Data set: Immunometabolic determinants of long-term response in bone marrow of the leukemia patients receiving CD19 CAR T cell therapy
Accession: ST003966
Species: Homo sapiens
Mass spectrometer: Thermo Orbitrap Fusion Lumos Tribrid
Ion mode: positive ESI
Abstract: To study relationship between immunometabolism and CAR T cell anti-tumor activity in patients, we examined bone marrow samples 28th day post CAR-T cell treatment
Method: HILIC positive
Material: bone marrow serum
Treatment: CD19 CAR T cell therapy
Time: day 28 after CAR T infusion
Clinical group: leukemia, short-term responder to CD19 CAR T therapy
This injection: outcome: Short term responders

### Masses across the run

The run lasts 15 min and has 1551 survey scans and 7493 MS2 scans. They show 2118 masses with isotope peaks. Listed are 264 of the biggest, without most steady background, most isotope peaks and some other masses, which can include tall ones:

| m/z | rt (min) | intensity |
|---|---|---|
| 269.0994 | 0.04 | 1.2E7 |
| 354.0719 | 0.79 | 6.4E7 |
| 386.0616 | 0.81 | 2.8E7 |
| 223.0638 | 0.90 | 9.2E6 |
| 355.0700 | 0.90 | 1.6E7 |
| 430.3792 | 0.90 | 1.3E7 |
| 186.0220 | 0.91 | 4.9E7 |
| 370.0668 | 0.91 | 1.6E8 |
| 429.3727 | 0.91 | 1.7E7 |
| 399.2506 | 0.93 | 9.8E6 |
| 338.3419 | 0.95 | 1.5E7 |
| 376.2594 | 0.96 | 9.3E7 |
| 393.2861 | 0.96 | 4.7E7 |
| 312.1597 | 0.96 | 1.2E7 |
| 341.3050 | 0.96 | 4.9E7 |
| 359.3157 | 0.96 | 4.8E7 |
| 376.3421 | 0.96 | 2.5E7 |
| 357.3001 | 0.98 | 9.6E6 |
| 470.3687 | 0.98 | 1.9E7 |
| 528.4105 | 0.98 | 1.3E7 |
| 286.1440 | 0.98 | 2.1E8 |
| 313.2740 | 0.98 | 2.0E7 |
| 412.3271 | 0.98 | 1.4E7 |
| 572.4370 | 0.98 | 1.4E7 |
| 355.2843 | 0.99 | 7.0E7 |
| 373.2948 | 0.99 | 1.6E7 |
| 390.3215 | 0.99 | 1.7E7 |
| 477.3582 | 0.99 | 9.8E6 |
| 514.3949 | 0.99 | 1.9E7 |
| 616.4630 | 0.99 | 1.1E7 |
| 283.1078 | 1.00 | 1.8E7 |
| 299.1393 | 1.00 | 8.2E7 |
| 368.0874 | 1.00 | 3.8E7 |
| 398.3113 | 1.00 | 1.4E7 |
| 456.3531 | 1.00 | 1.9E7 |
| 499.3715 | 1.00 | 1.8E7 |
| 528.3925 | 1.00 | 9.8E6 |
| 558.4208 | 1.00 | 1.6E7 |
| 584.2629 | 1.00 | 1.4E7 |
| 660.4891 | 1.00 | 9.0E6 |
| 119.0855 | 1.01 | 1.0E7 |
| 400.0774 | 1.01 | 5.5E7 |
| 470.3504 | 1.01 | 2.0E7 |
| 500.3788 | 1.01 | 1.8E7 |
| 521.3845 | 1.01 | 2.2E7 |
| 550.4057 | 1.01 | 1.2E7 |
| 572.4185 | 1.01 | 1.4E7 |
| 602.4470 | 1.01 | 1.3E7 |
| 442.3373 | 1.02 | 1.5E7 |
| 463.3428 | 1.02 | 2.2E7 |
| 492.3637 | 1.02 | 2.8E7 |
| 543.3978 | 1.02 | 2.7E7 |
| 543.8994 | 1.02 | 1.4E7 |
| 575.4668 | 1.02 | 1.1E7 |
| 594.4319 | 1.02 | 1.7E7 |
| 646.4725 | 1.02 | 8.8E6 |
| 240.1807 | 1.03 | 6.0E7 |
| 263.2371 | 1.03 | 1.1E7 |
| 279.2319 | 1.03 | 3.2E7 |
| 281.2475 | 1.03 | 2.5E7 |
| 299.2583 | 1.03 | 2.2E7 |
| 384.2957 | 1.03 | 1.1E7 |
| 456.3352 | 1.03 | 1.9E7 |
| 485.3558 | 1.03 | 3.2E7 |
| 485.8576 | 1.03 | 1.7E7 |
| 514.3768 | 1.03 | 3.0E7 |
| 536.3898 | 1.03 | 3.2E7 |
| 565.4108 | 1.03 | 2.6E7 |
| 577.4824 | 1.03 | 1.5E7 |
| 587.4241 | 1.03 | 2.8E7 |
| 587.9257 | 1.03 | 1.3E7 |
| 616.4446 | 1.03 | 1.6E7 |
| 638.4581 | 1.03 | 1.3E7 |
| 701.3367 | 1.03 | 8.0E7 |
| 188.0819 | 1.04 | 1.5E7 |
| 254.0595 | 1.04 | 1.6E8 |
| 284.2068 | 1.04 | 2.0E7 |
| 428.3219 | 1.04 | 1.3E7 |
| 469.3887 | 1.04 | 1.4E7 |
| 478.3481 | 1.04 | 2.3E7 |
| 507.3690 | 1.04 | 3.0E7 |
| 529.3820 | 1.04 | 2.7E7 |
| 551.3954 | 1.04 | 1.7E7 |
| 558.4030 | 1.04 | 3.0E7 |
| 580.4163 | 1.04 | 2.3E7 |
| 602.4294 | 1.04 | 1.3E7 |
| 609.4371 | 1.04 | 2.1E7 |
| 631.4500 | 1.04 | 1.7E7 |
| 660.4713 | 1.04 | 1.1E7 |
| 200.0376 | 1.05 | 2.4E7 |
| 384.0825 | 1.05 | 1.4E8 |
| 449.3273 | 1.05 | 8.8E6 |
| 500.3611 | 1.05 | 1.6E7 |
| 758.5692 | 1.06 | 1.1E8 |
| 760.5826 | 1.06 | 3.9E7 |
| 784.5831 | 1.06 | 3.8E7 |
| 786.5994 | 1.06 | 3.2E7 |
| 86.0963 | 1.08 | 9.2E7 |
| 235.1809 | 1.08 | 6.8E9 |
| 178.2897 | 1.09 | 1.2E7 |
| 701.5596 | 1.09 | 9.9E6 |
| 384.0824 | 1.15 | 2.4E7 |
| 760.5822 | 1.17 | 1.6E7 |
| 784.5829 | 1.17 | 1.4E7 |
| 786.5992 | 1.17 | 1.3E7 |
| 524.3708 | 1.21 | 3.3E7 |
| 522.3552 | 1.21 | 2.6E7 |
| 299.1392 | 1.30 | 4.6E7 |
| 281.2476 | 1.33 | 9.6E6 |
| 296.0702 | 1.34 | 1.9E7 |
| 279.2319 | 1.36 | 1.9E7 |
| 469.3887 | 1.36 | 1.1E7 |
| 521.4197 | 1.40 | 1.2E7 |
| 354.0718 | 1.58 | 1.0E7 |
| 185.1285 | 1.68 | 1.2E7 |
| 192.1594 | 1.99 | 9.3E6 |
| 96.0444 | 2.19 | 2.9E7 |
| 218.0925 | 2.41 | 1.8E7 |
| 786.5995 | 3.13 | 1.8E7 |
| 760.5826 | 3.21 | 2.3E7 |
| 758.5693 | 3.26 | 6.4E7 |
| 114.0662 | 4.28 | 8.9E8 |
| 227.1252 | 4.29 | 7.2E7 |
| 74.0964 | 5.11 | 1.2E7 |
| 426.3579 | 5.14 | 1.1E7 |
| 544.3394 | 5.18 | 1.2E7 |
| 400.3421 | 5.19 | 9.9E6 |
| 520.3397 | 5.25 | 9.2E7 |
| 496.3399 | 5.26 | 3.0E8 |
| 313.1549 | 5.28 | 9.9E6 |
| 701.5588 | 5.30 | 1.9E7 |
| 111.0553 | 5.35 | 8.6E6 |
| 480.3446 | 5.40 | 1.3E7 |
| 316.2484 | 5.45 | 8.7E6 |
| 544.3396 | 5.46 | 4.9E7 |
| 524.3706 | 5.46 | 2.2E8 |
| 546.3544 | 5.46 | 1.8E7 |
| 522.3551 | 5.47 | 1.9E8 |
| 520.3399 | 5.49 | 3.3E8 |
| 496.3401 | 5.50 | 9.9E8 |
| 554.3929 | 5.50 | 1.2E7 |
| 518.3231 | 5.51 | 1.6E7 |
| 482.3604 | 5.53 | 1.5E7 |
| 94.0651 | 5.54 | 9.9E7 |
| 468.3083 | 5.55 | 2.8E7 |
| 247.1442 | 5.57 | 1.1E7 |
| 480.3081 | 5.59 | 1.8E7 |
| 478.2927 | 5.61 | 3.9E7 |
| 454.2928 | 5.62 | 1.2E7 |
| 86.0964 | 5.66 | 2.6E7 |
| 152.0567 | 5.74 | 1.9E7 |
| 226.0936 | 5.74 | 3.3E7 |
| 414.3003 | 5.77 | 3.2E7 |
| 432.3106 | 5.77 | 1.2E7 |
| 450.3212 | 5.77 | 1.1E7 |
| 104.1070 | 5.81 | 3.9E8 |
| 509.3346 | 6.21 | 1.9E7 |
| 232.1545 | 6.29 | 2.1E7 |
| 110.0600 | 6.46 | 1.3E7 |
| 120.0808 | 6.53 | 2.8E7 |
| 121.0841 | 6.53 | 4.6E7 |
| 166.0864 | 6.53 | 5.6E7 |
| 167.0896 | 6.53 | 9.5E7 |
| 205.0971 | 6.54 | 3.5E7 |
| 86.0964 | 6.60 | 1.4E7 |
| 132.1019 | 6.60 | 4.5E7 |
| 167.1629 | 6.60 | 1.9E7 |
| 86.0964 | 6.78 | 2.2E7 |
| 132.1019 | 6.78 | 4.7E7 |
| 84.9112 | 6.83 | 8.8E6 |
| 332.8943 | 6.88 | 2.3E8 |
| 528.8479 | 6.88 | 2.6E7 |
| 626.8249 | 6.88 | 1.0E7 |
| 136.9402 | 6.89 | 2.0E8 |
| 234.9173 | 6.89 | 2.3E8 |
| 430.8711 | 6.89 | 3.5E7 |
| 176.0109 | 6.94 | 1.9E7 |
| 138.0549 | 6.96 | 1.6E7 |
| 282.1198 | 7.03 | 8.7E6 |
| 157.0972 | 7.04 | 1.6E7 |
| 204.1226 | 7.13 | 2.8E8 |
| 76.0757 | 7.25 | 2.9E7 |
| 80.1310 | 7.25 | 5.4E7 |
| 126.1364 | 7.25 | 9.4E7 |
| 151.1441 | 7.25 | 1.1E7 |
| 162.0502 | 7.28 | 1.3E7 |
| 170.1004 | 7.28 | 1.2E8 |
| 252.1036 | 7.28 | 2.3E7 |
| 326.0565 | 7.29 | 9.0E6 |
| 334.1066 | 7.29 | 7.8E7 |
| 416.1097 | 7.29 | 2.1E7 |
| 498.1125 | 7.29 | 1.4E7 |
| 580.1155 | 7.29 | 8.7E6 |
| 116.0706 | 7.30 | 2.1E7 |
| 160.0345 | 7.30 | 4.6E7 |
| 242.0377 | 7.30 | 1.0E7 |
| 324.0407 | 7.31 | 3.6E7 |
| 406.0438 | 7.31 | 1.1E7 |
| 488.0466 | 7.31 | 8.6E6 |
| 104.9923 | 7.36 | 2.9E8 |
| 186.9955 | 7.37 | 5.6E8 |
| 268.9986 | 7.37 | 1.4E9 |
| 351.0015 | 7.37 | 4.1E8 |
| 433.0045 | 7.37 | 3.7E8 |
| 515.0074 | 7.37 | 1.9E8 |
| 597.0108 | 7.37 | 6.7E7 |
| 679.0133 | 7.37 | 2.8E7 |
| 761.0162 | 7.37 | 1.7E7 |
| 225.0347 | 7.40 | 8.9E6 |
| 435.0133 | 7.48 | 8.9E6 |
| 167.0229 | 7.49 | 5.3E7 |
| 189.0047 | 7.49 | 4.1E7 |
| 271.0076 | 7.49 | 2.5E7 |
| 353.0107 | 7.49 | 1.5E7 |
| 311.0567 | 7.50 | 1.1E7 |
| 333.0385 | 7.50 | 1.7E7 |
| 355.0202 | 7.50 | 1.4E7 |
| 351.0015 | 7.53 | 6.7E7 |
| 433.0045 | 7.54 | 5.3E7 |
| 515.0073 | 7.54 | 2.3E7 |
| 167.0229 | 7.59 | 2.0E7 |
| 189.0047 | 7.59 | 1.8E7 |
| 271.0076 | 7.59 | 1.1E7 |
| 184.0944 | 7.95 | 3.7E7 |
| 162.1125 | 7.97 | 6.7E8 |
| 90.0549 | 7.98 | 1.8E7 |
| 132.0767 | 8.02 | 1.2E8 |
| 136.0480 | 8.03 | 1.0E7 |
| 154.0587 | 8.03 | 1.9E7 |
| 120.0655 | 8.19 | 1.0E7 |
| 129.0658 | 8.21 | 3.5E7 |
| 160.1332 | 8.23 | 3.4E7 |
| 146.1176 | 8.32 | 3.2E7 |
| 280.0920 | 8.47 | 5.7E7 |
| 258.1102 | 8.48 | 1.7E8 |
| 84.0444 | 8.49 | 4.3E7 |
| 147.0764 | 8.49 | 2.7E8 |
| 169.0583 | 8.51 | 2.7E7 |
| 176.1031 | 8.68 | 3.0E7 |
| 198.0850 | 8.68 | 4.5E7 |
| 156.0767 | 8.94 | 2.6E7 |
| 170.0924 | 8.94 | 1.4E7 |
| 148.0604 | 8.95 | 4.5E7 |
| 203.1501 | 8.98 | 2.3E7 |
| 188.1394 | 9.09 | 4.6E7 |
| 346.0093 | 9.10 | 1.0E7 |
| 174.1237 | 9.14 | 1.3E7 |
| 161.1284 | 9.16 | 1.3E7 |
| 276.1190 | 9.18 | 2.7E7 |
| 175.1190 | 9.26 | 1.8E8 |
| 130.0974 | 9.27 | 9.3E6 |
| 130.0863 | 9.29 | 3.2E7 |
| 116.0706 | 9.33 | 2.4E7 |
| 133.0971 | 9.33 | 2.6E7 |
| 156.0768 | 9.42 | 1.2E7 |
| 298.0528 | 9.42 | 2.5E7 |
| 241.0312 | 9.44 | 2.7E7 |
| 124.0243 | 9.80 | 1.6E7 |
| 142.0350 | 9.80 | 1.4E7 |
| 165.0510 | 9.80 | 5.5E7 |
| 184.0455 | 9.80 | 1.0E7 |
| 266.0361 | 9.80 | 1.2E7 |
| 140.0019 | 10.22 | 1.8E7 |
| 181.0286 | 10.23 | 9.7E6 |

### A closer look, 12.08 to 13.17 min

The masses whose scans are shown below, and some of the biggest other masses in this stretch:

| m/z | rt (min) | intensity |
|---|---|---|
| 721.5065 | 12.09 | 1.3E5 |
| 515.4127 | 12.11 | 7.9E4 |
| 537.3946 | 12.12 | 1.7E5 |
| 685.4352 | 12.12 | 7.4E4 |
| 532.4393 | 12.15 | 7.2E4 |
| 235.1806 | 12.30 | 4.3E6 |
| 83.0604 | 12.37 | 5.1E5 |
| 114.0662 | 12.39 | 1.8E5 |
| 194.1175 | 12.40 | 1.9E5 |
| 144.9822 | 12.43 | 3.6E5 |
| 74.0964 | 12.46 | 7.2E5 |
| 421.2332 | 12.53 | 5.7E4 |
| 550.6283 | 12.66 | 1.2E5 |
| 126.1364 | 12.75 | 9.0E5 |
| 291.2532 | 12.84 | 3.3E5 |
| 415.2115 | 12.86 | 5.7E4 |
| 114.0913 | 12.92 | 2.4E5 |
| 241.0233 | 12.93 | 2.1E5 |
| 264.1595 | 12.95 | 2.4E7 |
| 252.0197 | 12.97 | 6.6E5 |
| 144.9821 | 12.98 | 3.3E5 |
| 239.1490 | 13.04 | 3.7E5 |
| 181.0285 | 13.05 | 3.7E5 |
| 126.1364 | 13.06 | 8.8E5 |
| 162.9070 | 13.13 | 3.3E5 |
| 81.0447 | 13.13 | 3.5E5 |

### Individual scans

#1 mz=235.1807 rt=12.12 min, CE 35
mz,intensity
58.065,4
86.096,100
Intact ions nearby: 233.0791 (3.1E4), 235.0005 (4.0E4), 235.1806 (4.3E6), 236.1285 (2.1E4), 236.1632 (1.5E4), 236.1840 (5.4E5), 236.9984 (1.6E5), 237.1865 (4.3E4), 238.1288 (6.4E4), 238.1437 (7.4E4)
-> Ion C14H23N2O+, likely [M+H]+ of C14H22N2O; structure open. (p = 0.99).
Peak assignments:
86.096 C5H12N+

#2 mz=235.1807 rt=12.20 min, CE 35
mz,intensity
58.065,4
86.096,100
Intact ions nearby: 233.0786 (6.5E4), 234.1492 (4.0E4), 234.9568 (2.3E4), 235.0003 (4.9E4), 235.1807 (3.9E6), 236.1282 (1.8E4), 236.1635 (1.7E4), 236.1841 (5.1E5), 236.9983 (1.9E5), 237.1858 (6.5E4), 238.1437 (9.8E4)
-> Ion C14H23N2O+, likely [M+H]+ of C14H22N2O; structure open. (p = 0.99).
Peak assignments:
86.096 C5H12N+

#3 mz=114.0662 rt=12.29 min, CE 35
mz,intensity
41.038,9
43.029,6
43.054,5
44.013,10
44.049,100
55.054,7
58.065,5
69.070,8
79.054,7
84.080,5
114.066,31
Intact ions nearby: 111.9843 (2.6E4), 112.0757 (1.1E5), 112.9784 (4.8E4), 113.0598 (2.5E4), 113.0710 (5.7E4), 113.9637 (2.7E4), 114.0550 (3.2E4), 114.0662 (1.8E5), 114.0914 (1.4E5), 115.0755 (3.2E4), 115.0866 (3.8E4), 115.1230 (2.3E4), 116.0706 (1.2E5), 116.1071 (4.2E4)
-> [M+H]+ of C4H7N3O; a weak lead is Creatinine, CN1CC(=O)NC1=N or something close to it. (p = 0.68) The spectrum may be mixed.
Peak assignments:
114.066 C4H8N3O+ precursor
58.065 C3H8N+ loss of CN2O
44.049 C2H6N+ loss of C2H2N2O
44.013 CH2NO+ loss of C3H6N2
43.054 C3H7+ loss of CHN3O
41.038 C3H5+ loss of CH3N3O
Chance of each structure for C4H7N3O [M+H]+:
Creatinine, CN1CC(=O)NC1=N: 34%
something else: 66%

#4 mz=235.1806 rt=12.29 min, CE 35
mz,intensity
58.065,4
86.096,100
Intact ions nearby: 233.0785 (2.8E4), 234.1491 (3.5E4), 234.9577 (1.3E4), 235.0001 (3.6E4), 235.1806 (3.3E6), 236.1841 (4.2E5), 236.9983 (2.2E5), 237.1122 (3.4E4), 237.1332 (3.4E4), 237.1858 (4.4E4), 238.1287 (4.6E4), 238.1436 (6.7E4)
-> Ion C14H23N2O+, likely [M+H]+ of C14H22N2O; structure open. (p = 0.99).
Peak assignments:
86.096 C5H12N+

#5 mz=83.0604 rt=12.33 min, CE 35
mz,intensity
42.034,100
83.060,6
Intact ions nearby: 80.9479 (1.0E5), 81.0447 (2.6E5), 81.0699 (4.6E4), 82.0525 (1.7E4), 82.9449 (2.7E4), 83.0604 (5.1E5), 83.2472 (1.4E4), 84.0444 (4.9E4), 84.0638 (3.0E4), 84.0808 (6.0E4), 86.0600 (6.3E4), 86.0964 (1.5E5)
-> Ion formula C4H7N2+; adduct and structure open. (p = 0.99).
Peak assignments:
83.060 C4H7N2+ precursor
42.034 C2H4N+ loss of C2H3N

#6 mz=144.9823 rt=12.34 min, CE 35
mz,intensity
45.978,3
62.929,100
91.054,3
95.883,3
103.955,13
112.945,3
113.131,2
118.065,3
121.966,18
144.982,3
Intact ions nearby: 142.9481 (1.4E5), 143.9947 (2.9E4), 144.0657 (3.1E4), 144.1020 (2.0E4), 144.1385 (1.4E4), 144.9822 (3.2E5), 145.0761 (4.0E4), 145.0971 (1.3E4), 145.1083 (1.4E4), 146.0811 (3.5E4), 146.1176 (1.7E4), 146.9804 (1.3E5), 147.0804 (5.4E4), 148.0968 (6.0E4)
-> Reads as inorganic or metal-containing ion. (p = 0.80)

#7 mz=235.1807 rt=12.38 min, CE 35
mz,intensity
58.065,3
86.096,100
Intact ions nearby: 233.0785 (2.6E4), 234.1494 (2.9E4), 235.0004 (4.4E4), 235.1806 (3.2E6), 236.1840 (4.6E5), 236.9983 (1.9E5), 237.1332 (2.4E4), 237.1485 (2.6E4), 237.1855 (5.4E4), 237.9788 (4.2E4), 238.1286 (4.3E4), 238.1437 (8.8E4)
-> Ion C14H23N2O+, likely [M+H]+ of C14H22N2O; structure open. (p = 0.99).
Peak assignments:
86.096 C5H12N+

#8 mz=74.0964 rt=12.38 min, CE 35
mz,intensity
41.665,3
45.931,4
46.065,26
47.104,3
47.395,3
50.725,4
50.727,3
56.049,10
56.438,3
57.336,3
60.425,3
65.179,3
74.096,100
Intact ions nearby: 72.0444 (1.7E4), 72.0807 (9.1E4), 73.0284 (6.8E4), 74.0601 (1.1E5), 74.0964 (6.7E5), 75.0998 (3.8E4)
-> Ion formula C4H12N+; adduct and structure open.

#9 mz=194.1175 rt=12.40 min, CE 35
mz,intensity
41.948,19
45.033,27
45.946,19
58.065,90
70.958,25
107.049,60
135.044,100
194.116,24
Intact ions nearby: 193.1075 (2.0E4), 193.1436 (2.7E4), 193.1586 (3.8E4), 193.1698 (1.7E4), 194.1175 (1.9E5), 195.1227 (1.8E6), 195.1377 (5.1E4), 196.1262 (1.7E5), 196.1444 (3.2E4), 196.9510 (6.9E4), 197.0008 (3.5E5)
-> Precursor loses C3H9N to 135.044. Small ions: 107.049 C7H7O+, 58.065 C3H8N+, 45.033 C2H5O+.

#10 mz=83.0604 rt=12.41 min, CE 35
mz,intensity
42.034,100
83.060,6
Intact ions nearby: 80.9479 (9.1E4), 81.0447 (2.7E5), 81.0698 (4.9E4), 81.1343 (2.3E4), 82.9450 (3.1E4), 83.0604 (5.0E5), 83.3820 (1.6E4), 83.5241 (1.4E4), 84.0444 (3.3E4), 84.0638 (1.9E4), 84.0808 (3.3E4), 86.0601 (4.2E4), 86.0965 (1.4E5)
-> Ion formula C4H7N2+; adduct and structure open. (p = 0.99).
Peak assignments:
83.060 C4H7N2+ precursor
42.034 C2H4N+ loss of C2H3N

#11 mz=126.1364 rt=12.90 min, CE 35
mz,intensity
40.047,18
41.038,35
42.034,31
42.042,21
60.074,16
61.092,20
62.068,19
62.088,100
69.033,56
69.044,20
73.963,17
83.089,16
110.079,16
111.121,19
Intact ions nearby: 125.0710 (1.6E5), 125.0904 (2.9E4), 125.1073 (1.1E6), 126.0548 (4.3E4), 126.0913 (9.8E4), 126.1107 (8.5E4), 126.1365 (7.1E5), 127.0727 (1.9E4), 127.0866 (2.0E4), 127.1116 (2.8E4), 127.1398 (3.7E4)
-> Not annotated.

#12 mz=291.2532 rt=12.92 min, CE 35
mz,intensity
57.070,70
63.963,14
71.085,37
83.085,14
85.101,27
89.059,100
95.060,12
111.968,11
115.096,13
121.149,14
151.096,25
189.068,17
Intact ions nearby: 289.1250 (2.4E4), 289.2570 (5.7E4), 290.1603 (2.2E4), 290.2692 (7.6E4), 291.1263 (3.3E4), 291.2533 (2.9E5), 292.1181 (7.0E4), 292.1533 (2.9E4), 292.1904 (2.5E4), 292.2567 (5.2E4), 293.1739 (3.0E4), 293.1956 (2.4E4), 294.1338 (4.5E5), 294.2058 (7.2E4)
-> [M+H]+ of C16H34O4; a weak lead is 2-[2-(2-decoxyethoxy)ethoxy]ethanol, CCCCCCCCCCOCCOCCOCCO or something close to it. (p = 0.70).
Peak assignments:
151.096 C6H15O4+
85.101 C6H13+
83.085 C6H11+
71.085 C5H11+
57.070 C4H9+

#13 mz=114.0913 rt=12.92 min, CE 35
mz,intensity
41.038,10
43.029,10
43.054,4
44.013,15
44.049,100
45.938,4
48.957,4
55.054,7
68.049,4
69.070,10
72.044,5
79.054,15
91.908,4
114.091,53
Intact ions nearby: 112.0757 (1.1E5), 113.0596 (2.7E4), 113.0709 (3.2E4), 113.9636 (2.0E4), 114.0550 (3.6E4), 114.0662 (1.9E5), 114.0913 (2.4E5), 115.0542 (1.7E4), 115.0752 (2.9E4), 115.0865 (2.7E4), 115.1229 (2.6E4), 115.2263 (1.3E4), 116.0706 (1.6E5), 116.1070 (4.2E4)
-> Likely Caprolactam, OC1=NCCCCC1 or a close isomer (C6H11NO, [M+H]+). (p = 0.76) The spectrum may be mixed.
Peak assignments:
114.091 C6H12NO+ precursor
79.054 C6H7+ loss of H2O + NH3
72.044 C3H6NO+ loss of C3H6
69.070 C5H9+ loss of CH3NO
68.049 C4H6N+ loss of C2H6O
55.054 C4H7+ loss of C2H5NO
44.049 C2H6N+ loss of C4H6O
44.013 CH2NO+ loss of C5H10
43.054 C3H7+ loss of C3H5NO
41.038 C3H5+ loss of C3H7NO
Chance of each structure for C6H11NO [M+H]+:
Caprolactam, OC1=NCCCCC1: 40%
Cyclohexanone oxime, ON=C1CCCCC1: 9%
something else: 51%

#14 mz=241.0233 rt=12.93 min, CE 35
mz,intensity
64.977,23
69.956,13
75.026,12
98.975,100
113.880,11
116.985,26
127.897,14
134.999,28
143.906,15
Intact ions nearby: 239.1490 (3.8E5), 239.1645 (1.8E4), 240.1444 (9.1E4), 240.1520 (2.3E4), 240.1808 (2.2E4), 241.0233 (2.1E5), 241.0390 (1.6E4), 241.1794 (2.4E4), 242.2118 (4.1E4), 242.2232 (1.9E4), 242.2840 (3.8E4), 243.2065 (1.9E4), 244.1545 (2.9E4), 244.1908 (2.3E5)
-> Reads as inorganic or metal-containing ion. (p = 0.65)

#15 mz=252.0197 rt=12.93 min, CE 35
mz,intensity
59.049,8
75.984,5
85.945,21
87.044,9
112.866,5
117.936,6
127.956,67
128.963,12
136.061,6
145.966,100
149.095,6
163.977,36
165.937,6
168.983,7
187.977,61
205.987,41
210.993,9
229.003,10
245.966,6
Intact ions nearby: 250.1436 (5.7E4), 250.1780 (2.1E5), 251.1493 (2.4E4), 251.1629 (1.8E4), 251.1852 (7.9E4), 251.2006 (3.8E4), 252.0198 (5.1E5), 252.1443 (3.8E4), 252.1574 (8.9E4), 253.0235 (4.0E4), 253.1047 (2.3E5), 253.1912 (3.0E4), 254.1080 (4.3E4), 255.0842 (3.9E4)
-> Reads as inorganic or metal-containing ion. (p = 0.80)

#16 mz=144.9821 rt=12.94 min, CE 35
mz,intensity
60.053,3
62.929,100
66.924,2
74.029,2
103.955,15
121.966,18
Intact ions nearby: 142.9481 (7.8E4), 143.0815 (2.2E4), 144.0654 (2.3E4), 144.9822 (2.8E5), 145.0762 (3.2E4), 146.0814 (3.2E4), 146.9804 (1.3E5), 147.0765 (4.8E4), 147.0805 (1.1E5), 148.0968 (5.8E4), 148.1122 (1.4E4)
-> Reads as inorganic or metal-containing ion. (p = 0.80)

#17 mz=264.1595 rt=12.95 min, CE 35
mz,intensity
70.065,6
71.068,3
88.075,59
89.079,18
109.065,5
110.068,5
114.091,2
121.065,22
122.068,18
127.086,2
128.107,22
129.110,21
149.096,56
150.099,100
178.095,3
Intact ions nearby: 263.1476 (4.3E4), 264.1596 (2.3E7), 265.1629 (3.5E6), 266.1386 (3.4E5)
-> Ion C15H22NO3+, likely [M+H]+ of C15H21NO3; structure open. (p = 0.96).
Peak assignments:
149.096 C10H13O+
128.107 C7H14NO+
121.065 C8H9O+
109.065 C7H9O+
88.075 C4H10NO+
70.065 C4H8N+
Chance of each structure for C15H21NO3 [M+H]+:
1-(4-methoxyphenyl)-2-methyl-2-morpholin-4-ylpropan-1-one, COc1ccc(C(=O)C(C)(C)N2CCOCC2)cc1: 27%
1-(3-methoxyphenyl)-2-methyl-2-morpholin-4-ylpropan-1-one, COc1cccc(C(=O)C(C)(C)N2CCOCC2)c1: 5%
2-(4-methoxyphenyl)-2-methyl-1-morpholin-4-ylpropan-1-one, COc1ccc(C(C)(C)C(=O)N2CCOCC2)cc1: 4%
something else: 64%

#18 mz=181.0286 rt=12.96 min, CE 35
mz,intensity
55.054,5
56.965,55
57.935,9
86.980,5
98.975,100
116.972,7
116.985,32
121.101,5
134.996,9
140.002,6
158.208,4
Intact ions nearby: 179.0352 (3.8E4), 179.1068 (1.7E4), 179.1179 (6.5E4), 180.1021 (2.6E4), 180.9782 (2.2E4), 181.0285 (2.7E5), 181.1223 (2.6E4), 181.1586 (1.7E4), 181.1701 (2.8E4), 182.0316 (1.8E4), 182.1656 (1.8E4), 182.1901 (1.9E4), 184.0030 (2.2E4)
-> Reads as inorganic or metal-containing ion. (p = 0.80)

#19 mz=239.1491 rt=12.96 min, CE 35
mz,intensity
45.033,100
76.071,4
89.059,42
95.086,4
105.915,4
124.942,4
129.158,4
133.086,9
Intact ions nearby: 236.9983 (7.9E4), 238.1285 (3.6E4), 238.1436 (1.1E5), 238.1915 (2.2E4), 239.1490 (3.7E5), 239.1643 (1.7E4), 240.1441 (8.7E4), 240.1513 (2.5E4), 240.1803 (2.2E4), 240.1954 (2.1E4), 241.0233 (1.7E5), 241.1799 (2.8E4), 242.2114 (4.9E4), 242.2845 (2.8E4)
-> Likely pentaethylene glycol, OCCOCCOCCOCCOCCO or a close isomer (C10H22O6, [M+H]+). (p = 0.80).
Peak assignments:
133.086 C6H13O3+
89.059 C4H9O2+
45.033 C2H5O+
Chance of each structure for C10H22O6 [M+H]+:
pentaethylene glycol, OCCOCCOCCOCCOCCO: 49%
something else: 51%

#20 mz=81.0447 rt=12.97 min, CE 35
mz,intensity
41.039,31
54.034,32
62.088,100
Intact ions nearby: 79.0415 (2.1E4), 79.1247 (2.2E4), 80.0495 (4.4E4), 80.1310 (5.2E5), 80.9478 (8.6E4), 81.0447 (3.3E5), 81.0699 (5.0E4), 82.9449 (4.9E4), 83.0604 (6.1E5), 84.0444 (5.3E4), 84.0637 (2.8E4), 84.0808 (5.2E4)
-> Ion C4H5N2+, likely [M+H]+ of C4H4N2; structure open. Much of the strong signal is not assigned to this ion.

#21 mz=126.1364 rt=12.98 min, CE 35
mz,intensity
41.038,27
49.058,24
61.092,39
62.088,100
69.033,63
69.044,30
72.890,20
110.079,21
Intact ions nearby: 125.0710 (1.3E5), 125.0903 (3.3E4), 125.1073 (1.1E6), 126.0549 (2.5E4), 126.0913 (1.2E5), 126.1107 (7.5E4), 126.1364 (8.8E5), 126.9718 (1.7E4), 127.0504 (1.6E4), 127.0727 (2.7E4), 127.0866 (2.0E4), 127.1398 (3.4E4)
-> Not annotated.

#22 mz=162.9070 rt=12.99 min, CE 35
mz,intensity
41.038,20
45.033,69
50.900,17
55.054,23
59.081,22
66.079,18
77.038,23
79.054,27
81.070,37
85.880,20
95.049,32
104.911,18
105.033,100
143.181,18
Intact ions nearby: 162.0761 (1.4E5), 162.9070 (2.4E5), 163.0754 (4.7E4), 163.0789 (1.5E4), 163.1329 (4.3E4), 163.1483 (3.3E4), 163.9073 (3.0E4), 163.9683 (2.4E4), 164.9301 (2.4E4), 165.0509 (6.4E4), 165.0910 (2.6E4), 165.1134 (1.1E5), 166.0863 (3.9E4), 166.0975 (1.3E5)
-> Unknown.

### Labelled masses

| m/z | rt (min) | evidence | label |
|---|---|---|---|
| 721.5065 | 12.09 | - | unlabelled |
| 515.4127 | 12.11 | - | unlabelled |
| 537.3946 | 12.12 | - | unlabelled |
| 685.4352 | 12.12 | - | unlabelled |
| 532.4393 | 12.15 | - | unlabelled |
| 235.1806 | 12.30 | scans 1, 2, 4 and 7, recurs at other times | probably C14H22N2O [M+H]+ (perhaps background, or a peak's tail) |
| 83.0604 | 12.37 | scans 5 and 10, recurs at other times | C4H7N2+ (perhaps background, or a peak's tail) |
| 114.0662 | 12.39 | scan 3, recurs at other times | tentatively Creatinine or an isomer, C4H7N3O [M+H]+ (the spectrum may be mixed) (perhaps background, or a peak's tail) |
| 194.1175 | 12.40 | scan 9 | unlabelled |
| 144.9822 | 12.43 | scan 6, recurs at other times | probably an inorganic or metal-containing ion (perhaps background, or a peak's tail) |
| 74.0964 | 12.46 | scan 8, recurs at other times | probably C4H12N+ (perhaps background, or a peak's tail) |
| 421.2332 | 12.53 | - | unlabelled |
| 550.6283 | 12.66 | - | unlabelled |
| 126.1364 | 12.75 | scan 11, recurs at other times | unlabelled (perhaps background, or a peak's tail) |
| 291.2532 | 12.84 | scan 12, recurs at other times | tentatively 2-[2-(2-decoxyethoxy)ethoxy]ethanol or an isomer, C16H34O4 [M+H]+, usually a lab contaminant (perhaps background, or a peak's tail) |
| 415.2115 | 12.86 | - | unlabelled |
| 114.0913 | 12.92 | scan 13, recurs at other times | likely Caprolactam or an isomer, C6H11NO [M+H]+ (the spectrum may be mixed), usually a lab contaminant (perhaps background, or a peak's tail) |
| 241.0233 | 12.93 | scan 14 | probably an inorganic or metal-containing ion |
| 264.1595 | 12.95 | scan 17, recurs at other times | probably C15H21NO3 [M+H]+ (perhaps background, or a peak's tail) |
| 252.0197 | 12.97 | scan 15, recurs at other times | probably an inorganic or metal-containing ion (perhaps background, or a peak's tail) |
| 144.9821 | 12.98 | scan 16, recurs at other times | probably an inorganic or metal-containing ion (perhaps background, or a peak's tail) |
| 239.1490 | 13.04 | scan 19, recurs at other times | likely pentaethylene glycol or an isomer, C10H22O6 [M+H]+, usually a lab contaminant (perhaps background, or a peak's tail) |
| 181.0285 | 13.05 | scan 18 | probably an inorganic or metal-containing ion |
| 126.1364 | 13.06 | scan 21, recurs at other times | unlabelled (perhaps background, or a peak's tail) |
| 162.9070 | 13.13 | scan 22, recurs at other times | unlabelled (perhaps background, or a peak's tail) |
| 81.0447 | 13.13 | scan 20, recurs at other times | probably C4H4N2 [M+H]+ (the spectrum may be mixed) (perhaps background, or a peak's tail) |